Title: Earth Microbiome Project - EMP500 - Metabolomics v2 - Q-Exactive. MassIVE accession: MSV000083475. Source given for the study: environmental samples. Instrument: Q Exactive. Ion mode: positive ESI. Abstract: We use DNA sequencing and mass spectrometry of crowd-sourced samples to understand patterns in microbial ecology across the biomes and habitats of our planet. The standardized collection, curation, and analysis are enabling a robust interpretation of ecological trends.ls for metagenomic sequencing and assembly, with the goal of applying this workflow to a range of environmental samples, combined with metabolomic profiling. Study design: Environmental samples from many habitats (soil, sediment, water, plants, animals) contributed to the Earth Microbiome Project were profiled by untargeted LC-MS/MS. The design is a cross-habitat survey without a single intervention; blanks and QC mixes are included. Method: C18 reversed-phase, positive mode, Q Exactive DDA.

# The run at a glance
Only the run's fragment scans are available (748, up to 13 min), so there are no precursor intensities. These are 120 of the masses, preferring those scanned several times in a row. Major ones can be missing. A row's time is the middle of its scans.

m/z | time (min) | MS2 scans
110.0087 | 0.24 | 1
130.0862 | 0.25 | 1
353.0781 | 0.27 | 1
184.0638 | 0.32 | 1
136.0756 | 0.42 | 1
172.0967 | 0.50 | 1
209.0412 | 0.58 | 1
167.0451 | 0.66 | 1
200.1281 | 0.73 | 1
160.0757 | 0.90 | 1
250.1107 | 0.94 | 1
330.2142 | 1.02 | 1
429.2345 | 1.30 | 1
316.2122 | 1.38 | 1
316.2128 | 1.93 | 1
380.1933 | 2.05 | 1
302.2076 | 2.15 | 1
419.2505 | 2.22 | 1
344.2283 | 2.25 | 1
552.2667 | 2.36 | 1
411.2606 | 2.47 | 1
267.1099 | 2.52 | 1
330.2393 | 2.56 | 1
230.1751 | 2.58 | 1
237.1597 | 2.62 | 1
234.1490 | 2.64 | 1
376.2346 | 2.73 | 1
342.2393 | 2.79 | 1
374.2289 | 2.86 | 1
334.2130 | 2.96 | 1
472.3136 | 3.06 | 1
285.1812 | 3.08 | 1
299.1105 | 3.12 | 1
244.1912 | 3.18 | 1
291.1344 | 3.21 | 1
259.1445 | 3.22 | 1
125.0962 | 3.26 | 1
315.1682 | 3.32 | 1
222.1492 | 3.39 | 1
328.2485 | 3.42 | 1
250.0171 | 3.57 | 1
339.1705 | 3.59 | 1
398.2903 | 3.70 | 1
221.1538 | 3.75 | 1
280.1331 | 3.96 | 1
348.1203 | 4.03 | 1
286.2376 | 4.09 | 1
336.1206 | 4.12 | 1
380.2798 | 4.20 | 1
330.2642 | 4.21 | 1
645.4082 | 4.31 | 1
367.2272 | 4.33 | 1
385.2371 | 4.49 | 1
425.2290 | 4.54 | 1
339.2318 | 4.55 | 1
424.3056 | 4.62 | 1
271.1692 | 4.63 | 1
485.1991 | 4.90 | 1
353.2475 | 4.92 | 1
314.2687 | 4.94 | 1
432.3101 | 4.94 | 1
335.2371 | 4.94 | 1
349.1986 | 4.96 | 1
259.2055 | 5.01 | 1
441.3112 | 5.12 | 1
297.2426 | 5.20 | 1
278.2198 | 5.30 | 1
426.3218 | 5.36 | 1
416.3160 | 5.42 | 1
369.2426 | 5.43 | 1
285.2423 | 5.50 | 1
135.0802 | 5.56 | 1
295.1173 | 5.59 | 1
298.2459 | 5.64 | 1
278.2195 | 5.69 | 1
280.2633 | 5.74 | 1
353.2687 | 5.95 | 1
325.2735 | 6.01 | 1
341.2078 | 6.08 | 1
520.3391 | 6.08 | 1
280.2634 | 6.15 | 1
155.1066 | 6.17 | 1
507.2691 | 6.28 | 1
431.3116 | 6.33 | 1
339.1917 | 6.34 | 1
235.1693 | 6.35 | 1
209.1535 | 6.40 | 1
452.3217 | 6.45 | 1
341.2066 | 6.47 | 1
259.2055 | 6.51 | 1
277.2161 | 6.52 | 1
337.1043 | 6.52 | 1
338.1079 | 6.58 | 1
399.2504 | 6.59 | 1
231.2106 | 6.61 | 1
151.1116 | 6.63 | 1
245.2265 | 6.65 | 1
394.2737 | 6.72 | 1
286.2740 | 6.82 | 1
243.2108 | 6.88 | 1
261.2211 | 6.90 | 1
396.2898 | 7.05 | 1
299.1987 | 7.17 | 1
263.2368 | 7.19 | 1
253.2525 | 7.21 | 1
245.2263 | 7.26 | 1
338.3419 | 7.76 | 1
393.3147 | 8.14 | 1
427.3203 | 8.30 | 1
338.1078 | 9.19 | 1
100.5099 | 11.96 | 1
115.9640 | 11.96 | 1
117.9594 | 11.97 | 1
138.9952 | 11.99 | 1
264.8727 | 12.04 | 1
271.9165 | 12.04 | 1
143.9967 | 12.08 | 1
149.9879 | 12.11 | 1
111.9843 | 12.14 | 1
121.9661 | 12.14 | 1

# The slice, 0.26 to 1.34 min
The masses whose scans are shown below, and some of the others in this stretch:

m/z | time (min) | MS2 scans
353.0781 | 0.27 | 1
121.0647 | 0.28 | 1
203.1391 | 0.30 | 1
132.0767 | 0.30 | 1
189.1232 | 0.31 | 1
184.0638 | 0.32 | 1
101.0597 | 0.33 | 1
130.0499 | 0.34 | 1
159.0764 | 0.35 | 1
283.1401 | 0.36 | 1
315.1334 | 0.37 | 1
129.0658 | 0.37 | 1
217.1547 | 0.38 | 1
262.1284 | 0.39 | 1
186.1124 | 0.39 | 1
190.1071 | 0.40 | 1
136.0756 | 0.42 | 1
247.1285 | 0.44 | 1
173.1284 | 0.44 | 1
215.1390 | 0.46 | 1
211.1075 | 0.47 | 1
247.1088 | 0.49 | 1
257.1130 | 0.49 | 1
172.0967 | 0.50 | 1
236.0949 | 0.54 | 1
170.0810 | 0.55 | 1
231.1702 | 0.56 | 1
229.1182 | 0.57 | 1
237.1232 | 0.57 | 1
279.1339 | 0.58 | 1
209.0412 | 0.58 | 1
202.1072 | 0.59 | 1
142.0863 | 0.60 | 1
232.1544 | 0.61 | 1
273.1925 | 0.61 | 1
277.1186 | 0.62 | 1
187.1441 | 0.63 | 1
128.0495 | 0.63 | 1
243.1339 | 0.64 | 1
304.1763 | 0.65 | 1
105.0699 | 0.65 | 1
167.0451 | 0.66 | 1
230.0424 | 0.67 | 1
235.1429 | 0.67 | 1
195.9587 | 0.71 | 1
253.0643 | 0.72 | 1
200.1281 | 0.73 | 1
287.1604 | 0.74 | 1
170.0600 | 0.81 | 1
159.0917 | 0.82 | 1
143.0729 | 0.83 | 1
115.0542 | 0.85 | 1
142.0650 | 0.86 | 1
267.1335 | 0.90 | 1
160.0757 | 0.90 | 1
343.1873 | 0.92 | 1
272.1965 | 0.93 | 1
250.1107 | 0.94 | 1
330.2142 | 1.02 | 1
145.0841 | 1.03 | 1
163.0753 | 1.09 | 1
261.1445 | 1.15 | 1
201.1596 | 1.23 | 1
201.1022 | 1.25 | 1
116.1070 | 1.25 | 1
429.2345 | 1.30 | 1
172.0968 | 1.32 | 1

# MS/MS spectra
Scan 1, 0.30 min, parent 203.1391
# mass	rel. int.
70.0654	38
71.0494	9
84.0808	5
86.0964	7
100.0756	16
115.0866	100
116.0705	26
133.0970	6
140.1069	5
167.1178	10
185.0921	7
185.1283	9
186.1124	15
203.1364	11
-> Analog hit: C4:0 N-Acyl Lysine | CCCC(=O)NCCCCC(N)C(=O)O | [M+H]+ | delta -14.0157 | -CH2. Likely C9H18N2O3, observed as [M+H]+. Suggests one CH2 fewer (demethylated form or lower homolog). Treat the relationship as a lead only.
Annotated peaks: 186.1124 C9H16NO3+ | 185.1283 C9H17N2O2+ | 167.1178 C9H15N2O+ | 140.1069 C8H14NO+ | 133.0970 C5H13N2O2+ | 116.0705 C5H10NO2+ | 115.0866 C5H11N2O+ | 100.0756 C5H10NO+ | 84.0808 C5H10N+ | 71.0494 C4H7O+ | 70.0654 C4H8N+

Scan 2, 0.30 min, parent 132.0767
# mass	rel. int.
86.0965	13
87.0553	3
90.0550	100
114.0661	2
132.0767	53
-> Composition C4H10N3O2+; not identified further.
Annotated peaks: 132.0767 precursor | 90.0550 C3H8NO2+

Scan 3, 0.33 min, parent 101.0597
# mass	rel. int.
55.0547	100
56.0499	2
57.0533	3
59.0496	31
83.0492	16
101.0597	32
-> Composition C5H9O2+; not identified further.
Annotated peaks: 101.0597 precursor | 83.0492 C5H7O+ | 59.0496 C3H7O+ | 55.0547 C4H7+

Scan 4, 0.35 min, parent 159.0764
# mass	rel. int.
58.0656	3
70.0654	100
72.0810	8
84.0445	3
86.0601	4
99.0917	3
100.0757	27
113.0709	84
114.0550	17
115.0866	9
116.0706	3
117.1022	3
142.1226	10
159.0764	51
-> C6H11N2O3+; most likely C6H10N2O3 as [M+H]+. No structure assigned.
Annotated peaks: 159.0764 precursor | 115.0866 C5H11N2O+ | 114.0550 C5H8NO2+ | 113.0709 C5H9N2O+ | 100.0757 C5H10NO+ | 72.0810 C4H10N+ | 70.0654 C4H8N+

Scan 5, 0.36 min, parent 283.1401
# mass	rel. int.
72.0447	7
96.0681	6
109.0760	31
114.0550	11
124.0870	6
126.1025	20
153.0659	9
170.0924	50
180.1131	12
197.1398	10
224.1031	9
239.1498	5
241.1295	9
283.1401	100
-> C12H19N4O4+; most likely C12H18N4O4 as [M+H]+. No structure assigned.
Ranked candidates for C12H18N4O4 [M+H]+: CC(=O)NCCC(=O)NC(Cc1cncn1C)C(=O)O (in silico) 23% | something else 77%
Annotated peaks: 283.1401 precursor | 241.1295 C10H17N4O3+ | 239.1498 C11H19N4O2+ | 224.1031 C10H14N3O3+ | 197.1398 C9H17N4O+ | 180.1131 C9H14N3O+ | 170.0924 C7H12N3O2+ | 153.0659 C7H9N2O2+ | 126.1025 C6H12N3+ | 124.0870 C6H10N3+ | 114.0550 C5H8NO2+ | 109.0760 C6H9N2+ | 72.0447 C3H6NO+

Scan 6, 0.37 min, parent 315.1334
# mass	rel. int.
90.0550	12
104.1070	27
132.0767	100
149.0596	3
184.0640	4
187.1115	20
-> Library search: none. Formula: undetermined. Fragments with one fitting formula: 104.1070 C5H14NO+, 90.0550 C3H8NO2+. Possible markers: 104.1070 (choline).

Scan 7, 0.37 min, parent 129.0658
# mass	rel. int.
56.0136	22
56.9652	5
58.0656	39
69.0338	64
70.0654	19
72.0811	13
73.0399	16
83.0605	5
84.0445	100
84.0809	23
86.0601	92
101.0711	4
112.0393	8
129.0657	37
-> [M+H]+ of 5,6-dihydro thymine (C5H8N2O2); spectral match. CC1CNC(=O)NC1=O.
Annotated peaks: 129.0657 precursor | 112.0393 C5H6NO2+ | 101.0711 C4H9N2O+ | 86.0601 C4H8NO+ | 84.0445 C4H6NO+ | 73.0399 C2H5N2O+ | 69.0338 C4H5O+ | 58.0656 C3H8N+ | 56.0136 C2H2NO+

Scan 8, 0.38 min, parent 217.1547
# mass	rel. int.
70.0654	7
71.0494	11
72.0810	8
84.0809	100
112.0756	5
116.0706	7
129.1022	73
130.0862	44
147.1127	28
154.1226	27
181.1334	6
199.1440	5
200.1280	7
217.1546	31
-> [M+H]+ of Lys-C4:0 (C10H20N2O3); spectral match. C(CC)C(=O)NC(CCCCN)C(=O)O The isomer C4:0 N-Acyl Lysine (CCCC(=O)NCCCCC(N)C(=O)O) fits about as well.
Annotated peaks: 217.1546 precursor | 200.1280 C10H18NO3+ | 199.1440 C10H19N2O2+ | 181.1334 C10H17N2O+ | 154.1226 C9H16NO+ | 147.1127 C6H15N2O2+ | 130.0862 C6H12NO2+ | 129.1022 C6H13N2O+ | 116.0706 C5H10NO2+ | 112.0756 C6H10NO+ | 84.0809 C5H10N+ | 72.0810 C4H10N+ | 71.0494 C4H7O+ | 70.0654 C4H8N+

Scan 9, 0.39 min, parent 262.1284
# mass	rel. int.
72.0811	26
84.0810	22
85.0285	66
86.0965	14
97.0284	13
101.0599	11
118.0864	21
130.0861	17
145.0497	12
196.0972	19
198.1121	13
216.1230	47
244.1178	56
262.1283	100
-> acylcarnitine; CAR 4:1;O2; C11H19NO6; [M+H]+. Only the carbons, unsaturation and extra oxygens of the chain are known.
Annotated peaks: 262.1283 precursor | 244.1178 C11H18NO5+ | 216.1230 C10H18NO4+ | 198.1121 C10H16NO3+ | 196.0972 C10H14NO3+ | 145.0497 C6H9O4+ | 130.0861 C6H12NO2+ | 118.0864 C5H12NO2+ | 101.0599 C5H9O2+ | 97.0284 C5H5O2+ | 86.0965 C5H12N+ | 85.0285 C4H5O2+ | 84.0810 C5H10N+ | 72.0811 C4H10N+

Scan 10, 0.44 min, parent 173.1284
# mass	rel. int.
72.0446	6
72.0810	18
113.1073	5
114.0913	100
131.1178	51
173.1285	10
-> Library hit: N-(4-acetamidobutyl)acetamide; C8H16N2O2; [M+H]+; C(C)(=O)NCCCCNC(C)=O.
Annotated peaks: 173.1285 precursor | 131.1178 C6H15N2O+ | 114.0913 C6H12NO+ (*CCCCNC(C)=O) | 113.1073 C6H13N2+ | 72.0810 C4H10N+ | 72.0446 C3H6NO+

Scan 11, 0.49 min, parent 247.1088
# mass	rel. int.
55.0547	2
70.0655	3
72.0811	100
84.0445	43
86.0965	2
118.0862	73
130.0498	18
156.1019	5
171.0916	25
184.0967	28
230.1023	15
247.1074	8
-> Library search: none. Formula: undetermined. Fragments with one fitting formula: 171.0916 C11H11N2+, 84.0445 C4H6NO+, 72.0811 C4H10N+. Possible markers: 84.0445 (glutamate or glutamine fragment).

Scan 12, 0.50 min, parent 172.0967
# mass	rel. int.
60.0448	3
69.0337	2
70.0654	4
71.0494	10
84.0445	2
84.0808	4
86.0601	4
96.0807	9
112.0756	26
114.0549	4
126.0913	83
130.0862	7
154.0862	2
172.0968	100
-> Composition C8H14NO3+; not identified further. May be an in-source fragment.
Annotated peaks: 172.0968 precursor | 130.0862 C6H12NO2+ | 126.0913 C7H12NO+ | 114.0549 C5H8NO2+ | 112.0756 C6H10NO+ | 96.0807 C6H10N+ | 86.0601 C4H8NO+ | 84.0808 C5H10N+ | 71.0494 C4H7O+ | 70.0654 C4H8N+

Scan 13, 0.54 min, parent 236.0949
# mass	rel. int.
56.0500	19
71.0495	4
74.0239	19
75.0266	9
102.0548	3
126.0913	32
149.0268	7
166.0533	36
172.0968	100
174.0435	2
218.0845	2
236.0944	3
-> C9H18NO4S+; most likely C9H17NO4S as [M+H]+. No structure assigned.
Annotated peaks: 236.0944 precursor | 172.0968 C8H14NO3+ | 166.0533 C5H12NO3S+ | 149.0268 C5H9O3S+ | 126.0913 C7H12NO+ | 74.0239 C2H4NO2+ | 56.0500 C3H6N+

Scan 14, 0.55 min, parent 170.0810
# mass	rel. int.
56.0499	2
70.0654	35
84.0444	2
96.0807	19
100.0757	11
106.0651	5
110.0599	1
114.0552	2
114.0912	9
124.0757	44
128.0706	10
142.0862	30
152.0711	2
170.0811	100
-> Composition C8H12NO3+; not identified further.
Ranked candidates for C8H11NO3 [M+H]+: CC1OC(=O)C2CCCN2C1=O 13% | something else 87%
Annotated peaks: 170.0811 precursor | 142.0862 C7H12NO2+ | 128.0706 C6H10NO2+ | 124.0757 C7H10NO+ | 114.0912 C6H12NO+ | 114.0552 C5H8NO2+ | 106.0651 C7H8N+ | 100.0757 C5H10NO+ | 96.0807 C6H10N+ | 84.0444 C4H6NO+ | 70.0654 C4H8N+ | 56.0499 C3H6N+

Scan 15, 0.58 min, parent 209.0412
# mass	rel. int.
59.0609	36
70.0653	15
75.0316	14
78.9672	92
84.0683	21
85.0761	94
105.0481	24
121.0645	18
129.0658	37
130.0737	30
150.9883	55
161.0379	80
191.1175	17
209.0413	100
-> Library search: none. Formula candidates: C6H13N2O2S2+ 0.84. If right, neutral C6H12N2O2S2, [M+H]+. If C6H13N2O2S2+: assigned ions: 161.0379 C5H9N2O2S+, 150.9883 C4H7O2S2+, 129.0658 C5H9N2O2+, 105.0481 C3H9N2S+, 85.0761 C4H9N2+, 78.9672 CH3S2+, 70.0653 C4H8N+, 59.0609 C2H7N2+. Mass differences fit CH4S to 161.0379.

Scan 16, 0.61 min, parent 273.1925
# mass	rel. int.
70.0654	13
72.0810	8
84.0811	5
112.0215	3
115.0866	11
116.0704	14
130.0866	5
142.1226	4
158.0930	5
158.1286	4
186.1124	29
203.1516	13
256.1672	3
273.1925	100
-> Level 3: related to the [M+H]+ ion of C4:0 N-Acyl Arginine, CCCC(=O)NC(CCCN=C(N)N)C(=O)O, with +C2H4 (+28.0313 Da). Formula C12H24N4O3, [M+H]+. The scaffold is a hypothesis.
Annotated peaks: 273.1925 precursor | 186.1124 C9H16NO3+ | 158.1286 C7H16N3O+ | 158.0930 C6H12N3O2+ | 142.1226 C8H16NO+ | 116.0704 C5H10NO2+ | 115.0866 C5H11N2O+ | 72.0810 C4H10N+ | 70.0654 C4H8N+

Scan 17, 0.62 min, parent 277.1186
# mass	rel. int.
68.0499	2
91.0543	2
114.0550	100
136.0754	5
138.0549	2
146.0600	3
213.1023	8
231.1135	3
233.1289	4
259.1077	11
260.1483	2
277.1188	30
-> C14H17N2O4+; most likely C14H16N2O4 as [M+H]+. No structure assigned.
Annotated peaks: 277.1188 precursor | 259.1077 C14H15N2O3+ | 233.1289 C13H17N2O2+ | 213.1023 C13H13N2O+ | 136.0754 C8H10NO+ | 114.0550 C5H8NO2+

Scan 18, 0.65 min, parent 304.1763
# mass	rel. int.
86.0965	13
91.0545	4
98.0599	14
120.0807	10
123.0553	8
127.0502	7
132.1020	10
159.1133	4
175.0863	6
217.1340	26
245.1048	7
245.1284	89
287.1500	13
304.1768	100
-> C15H22N5O2+; most likely C15H21N5O2 as [M+H]+. No structure assigned. Likely class: Carboxylic acids and derivatives.
Ranked candidates for C15H21N5O2 [M+H]+: N=C(N)NCCCC1NC(=O)C(Cc2ccccc2)NC1=O 60% | something else 40%
Annotated peaks: 304.1768 precursor | 287.1500 C15H19N4O2+ | 245.1284 C14H17N2O2+ | 217.1340 C13H17N2O+ | 175.0863 C10H11N2O+ | 159.1133 C7H15N2O2+ | 132.1020 C6H14NO2+ | 127.0502 C5H7N2O2+ | 123.0553 C6H7N2O+ | 120.0807 C8H10N+ | 98.0599 C5H8NO+ | 91.0545 C7H7+ | 86.0965 C5H12N+

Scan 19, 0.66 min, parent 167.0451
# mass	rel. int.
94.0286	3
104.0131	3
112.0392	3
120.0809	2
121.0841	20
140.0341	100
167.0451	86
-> C7H7N2O3+; most likely C7H6N2O3 as [M+H]+. No structure assigned.
Ranked candidates for C7H6N2O3 [M+H]+: 6-carbamoylpyridine-2-carboxylic acid, NC(=O)c1cccc(C(=O)O)n1 14% | 2-carbamoylpyridine-4-carboxylic acid, NC(=O)c1cc(C(=O)O)ccn1 5% | something else 81%
Annotated peaks: 167.0451 precursor | 140.0341 C6H6NO3+

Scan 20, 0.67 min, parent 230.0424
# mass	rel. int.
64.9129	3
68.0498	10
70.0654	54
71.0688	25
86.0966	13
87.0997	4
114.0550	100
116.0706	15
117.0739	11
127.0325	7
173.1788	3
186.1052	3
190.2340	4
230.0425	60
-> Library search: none. Formula candidates: C5H13NO7P+ 0.74; C7H13KNO5+ 0.12. If C5H13NO7P+: fragments: 116.0706 C5H10NO2+, 114.0550 C5H8NO2+, 70.0654 C4H8N+, 68.0498 C4H6N+.

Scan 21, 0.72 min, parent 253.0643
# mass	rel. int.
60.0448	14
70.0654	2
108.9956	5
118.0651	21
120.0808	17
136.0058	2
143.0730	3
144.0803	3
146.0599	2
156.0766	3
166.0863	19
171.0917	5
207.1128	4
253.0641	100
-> Level 4: C11H12N2O3S | [M+H]+.
Annotated peaks: 253.0641 precursor | 171.0917 C11H11N2+ | 166.0863 C9H12NO2+ | 146.0599 C9H8NO+ | 144.0803 C10H10N+ | 143.0730 C10H9N+• | 136.0058 C3H6NO3S+ | 120.0808 C8H10N+ | 118.0651 C8H8N+ | 108.9956 C2H5O3S+ | 70.0654 C4H8N+ | 60.0448 C2H6NO+

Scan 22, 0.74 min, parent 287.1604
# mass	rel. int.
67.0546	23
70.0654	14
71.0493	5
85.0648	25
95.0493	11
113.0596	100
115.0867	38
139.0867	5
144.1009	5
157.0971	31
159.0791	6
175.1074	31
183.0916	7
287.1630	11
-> C13H23N2O5+; most likely C13H22N2O5 as [M+H]+. No structure assigned.
Ranked candidates for C13H22N2O5 [M+H]+: CC(=O)NC(CCCNC(=O)C=C(C)CCO)C(=O)O (in silico) 7% | CC(=O)NC(C=O)CCCN(O)C(=O)C=C(C)CCO (in silico) 3% | something else 90%
Annotated peaks: 287.1630 precursor | 183.0916 C12H11N2+ | 175.1074 C7H15N2O3+ | 157.0971 C7H13N2O2+ | 139.0867 C7H11N2O+ | 115.0867 C5H11N2O+ | 113.0596 C6H9O2+ | 95.0493 C6H7O+ | 85.0648 C5H9O+ | 71.0493 C4H7O+ | 70.0654 C4H8N+ | 67.0546 C5H7+

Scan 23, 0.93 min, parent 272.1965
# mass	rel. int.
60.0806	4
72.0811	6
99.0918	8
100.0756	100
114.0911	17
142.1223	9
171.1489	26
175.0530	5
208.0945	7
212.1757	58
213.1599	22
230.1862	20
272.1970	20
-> Tentatively N-[4-[3-acetamidopropyl(acetyl)amino]butyl]acetamide, CC(=O)NCCCCN(CCCNC(C)=O)C(C)=O (C13H25N3O3, [M+H]+).
Ranked candidates for C13H25N3O3 [M+H]+: N-[4-[3-acetamidopropyl(acetyl)amino]butyl]acetamide, CC(=O)NCCCCN(CCCNC(C)=O)C(C)=O 55% | something else 45%
Annotated peaks: 272.1970 precursor | 230.1862 C11H24N3O2+ | 213.1599 C11H21N2O2+ | 212.1757 C11H22N3O+ | 171.1489 C9H19N2O+ | 142.1223 C8H16NO+ | 114.0911 C6H12NO+ | 100.0756 C5H10NO+ | 99.0918 C5H11N2+ | 72.0811 C4H10N+

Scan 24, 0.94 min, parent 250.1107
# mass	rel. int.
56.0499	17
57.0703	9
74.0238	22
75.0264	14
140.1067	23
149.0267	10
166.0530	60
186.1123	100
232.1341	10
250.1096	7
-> Composition C10H20NO4S+; not identified further.
Annotated peaks: 250.1096 precursor | 186.1123 C9H16NO3+ | 166.0530 C5H12NO3S+ | 149.0267 C5H9O3S+ | 140.1067 C8H14NO+ | 75.0264 C3H7S+ | 74.0238 C2H4NO2+ | 57.0703 C4H9+ | 56.0499 C3H6N+

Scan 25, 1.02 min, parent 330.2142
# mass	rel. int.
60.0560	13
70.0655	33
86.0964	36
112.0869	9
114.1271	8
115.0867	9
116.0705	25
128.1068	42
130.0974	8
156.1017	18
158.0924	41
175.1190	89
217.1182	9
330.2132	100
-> C14H28N5O4+; most likely C14H27N5O4 as [M+H]+. No structure assigned.
Annotated peaks: 330.2132 precursor | 217.1182 C9H17N2O4+ | 175.1190 C6H15N4O2+ | 158.0924 C6H12N3O2+ | 156.1017 C8H14NO2+ | 130.0974 C5H12N3O+ | 128.1068 C7H14NO+ | 116.0705 C5H10NO2+ | 115.0867 C5H11N2O+ | 114.1271 C7H16N+ | 112.0869 C5H10N3+ | 86.0964 C5H12N+ | 70.0655 C4H8N+

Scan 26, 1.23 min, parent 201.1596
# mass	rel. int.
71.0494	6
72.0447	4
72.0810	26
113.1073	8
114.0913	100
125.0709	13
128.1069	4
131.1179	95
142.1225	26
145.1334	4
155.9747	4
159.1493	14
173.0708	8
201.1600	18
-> C10H21N2O2+; most likely C10H20N2O2 as [M+H]+. No structure assigned.
Annotated peaks: 201.1600 precursor | 159.1493 C8H19N2O+ | 145.1334 C7H17N2O+ | 142.1225 C8H16NO+ | 131.1179 C6H15N2O+ | 128.1069 C7H14NO+ | 114.0913 C6H12NO+ | 113.1073 C6H13N2+ | 72.0810 C4H10N+ | 72.0447 C3H6NO+ | 71.0494 C4H7O+

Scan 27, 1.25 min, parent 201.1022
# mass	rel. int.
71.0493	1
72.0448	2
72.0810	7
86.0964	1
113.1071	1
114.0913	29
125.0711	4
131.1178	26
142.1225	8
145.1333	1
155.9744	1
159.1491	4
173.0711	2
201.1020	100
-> Tentative composition C12H13N2O+.

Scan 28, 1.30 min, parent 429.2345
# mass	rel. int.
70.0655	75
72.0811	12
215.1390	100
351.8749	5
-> C19H33N4O7+; most likely C19H32N4O7 as [M+H]+. No structure assigned.
Ranked candidates for C19H32N4O7 [M+H]+: CC(C)C(N)C(=O)NC(CC(=O)O)C(=O)N1CCCC1C(=O)NC(C(=O)O)C(C)C (in silico) 22% | something else 78%
Annotated peaks: 215.1390 C10H19N2O3+ | 72.0811 C4H10N+ | 70.0655 C4H8N+

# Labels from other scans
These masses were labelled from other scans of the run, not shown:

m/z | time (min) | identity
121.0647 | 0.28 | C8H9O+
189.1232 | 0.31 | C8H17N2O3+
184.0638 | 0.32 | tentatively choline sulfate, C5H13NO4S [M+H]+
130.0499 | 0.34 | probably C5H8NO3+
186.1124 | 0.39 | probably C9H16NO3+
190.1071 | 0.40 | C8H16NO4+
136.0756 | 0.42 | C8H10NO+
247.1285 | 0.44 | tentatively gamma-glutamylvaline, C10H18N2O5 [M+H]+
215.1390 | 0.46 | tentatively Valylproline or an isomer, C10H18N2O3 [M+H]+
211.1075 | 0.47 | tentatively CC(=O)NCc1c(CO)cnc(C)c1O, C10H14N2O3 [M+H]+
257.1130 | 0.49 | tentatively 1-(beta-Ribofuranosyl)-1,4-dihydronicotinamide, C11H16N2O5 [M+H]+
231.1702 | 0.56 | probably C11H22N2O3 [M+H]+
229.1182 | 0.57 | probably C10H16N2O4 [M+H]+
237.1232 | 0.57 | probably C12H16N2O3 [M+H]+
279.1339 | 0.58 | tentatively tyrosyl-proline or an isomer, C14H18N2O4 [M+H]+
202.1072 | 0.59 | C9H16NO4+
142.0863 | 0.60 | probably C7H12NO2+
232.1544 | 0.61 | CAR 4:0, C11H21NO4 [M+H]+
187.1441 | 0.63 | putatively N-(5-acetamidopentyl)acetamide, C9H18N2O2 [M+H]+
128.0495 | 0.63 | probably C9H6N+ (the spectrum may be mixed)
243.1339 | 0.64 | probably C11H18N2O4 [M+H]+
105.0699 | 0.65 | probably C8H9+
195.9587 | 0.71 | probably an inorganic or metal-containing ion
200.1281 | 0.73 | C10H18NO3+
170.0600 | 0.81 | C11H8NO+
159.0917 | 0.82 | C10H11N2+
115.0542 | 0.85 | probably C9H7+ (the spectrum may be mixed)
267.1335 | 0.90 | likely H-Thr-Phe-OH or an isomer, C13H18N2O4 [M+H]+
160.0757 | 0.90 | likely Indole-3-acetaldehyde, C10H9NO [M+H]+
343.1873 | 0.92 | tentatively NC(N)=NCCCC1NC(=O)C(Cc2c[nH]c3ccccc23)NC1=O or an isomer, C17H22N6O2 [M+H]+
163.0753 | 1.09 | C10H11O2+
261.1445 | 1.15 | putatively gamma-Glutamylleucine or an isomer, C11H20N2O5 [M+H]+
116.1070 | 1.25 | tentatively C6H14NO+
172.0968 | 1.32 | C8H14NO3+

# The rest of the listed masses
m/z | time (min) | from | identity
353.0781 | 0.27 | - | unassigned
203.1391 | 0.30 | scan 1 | probably C9H18N2O3 [M+H]+
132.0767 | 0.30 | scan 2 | C4H10N3O2+
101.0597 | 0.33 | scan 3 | C5H9O2+
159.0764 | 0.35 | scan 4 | probably C6H10N2O3 [M+H]+
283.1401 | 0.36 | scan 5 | probably C12H18N4O4 [M+H]+
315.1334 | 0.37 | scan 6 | unassigned
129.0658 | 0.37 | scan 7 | putatively 5,6-dihydro thymine, C5H8N2O2 [M+H]+
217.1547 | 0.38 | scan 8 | putatively Lys-C4:0 or an isomer, C10H20N2O3 [M+H]+
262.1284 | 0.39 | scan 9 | CAR 4:1;O2, C11H19NO6 [M+H]+
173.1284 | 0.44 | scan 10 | putatively N-(4-acetamidobutyl)acetamide, C8H16N2O2 [M+H]+
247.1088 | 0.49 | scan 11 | unassigned
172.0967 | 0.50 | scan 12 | C8H14NO3+
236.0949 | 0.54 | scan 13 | probably C9H17NO4S [M+H]+
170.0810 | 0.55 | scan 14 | C8H12NO3+
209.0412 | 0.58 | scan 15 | unassigned
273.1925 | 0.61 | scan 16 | probably C12H24N4O3 [M+H]+
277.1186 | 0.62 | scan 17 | probably C14H16N2O4 [M+H]+
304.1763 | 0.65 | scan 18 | probably C15H21N5O2 [M+H]+
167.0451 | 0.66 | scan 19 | probably C7H6N2O3 [M+H]+
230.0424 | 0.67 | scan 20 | unassigned
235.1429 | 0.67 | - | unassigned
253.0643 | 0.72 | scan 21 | probably C11H12N2O3S [M+H]+
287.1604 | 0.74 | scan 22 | probably C13H22N2O5 [M+H]+
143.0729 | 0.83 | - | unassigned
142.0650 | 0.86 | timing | probably [M+H-H2O]+ of the molecule that gives 160.0757 (likely Indole-3-acetaldehyde)
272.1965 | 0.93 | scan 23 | tentatively N-[4-[3-acetamidopropyl(acetyl)amino]butyl]acetamide, C13H25N3O3 [M+H]+
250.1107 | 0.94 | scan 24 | C10H20NO4S+
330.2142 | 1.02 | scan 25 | probably C14H27N5O4 [M+H]+
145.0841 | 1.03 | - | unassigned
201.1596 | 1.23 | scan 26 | probably C10H20N2O2 [M+H]+
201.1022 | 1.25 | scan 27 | tentatively C12H13N2O+
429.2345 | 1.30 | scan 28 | probably C19H32N4O7 [M+H]+

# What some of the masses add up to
- At 0.90 min, 2 masses probably come from one molecule, likely Indole-3-acetaldehyde (C10H9NO): 160.0757 [M+H]+ and 142.0650 [M+H-H2O]+.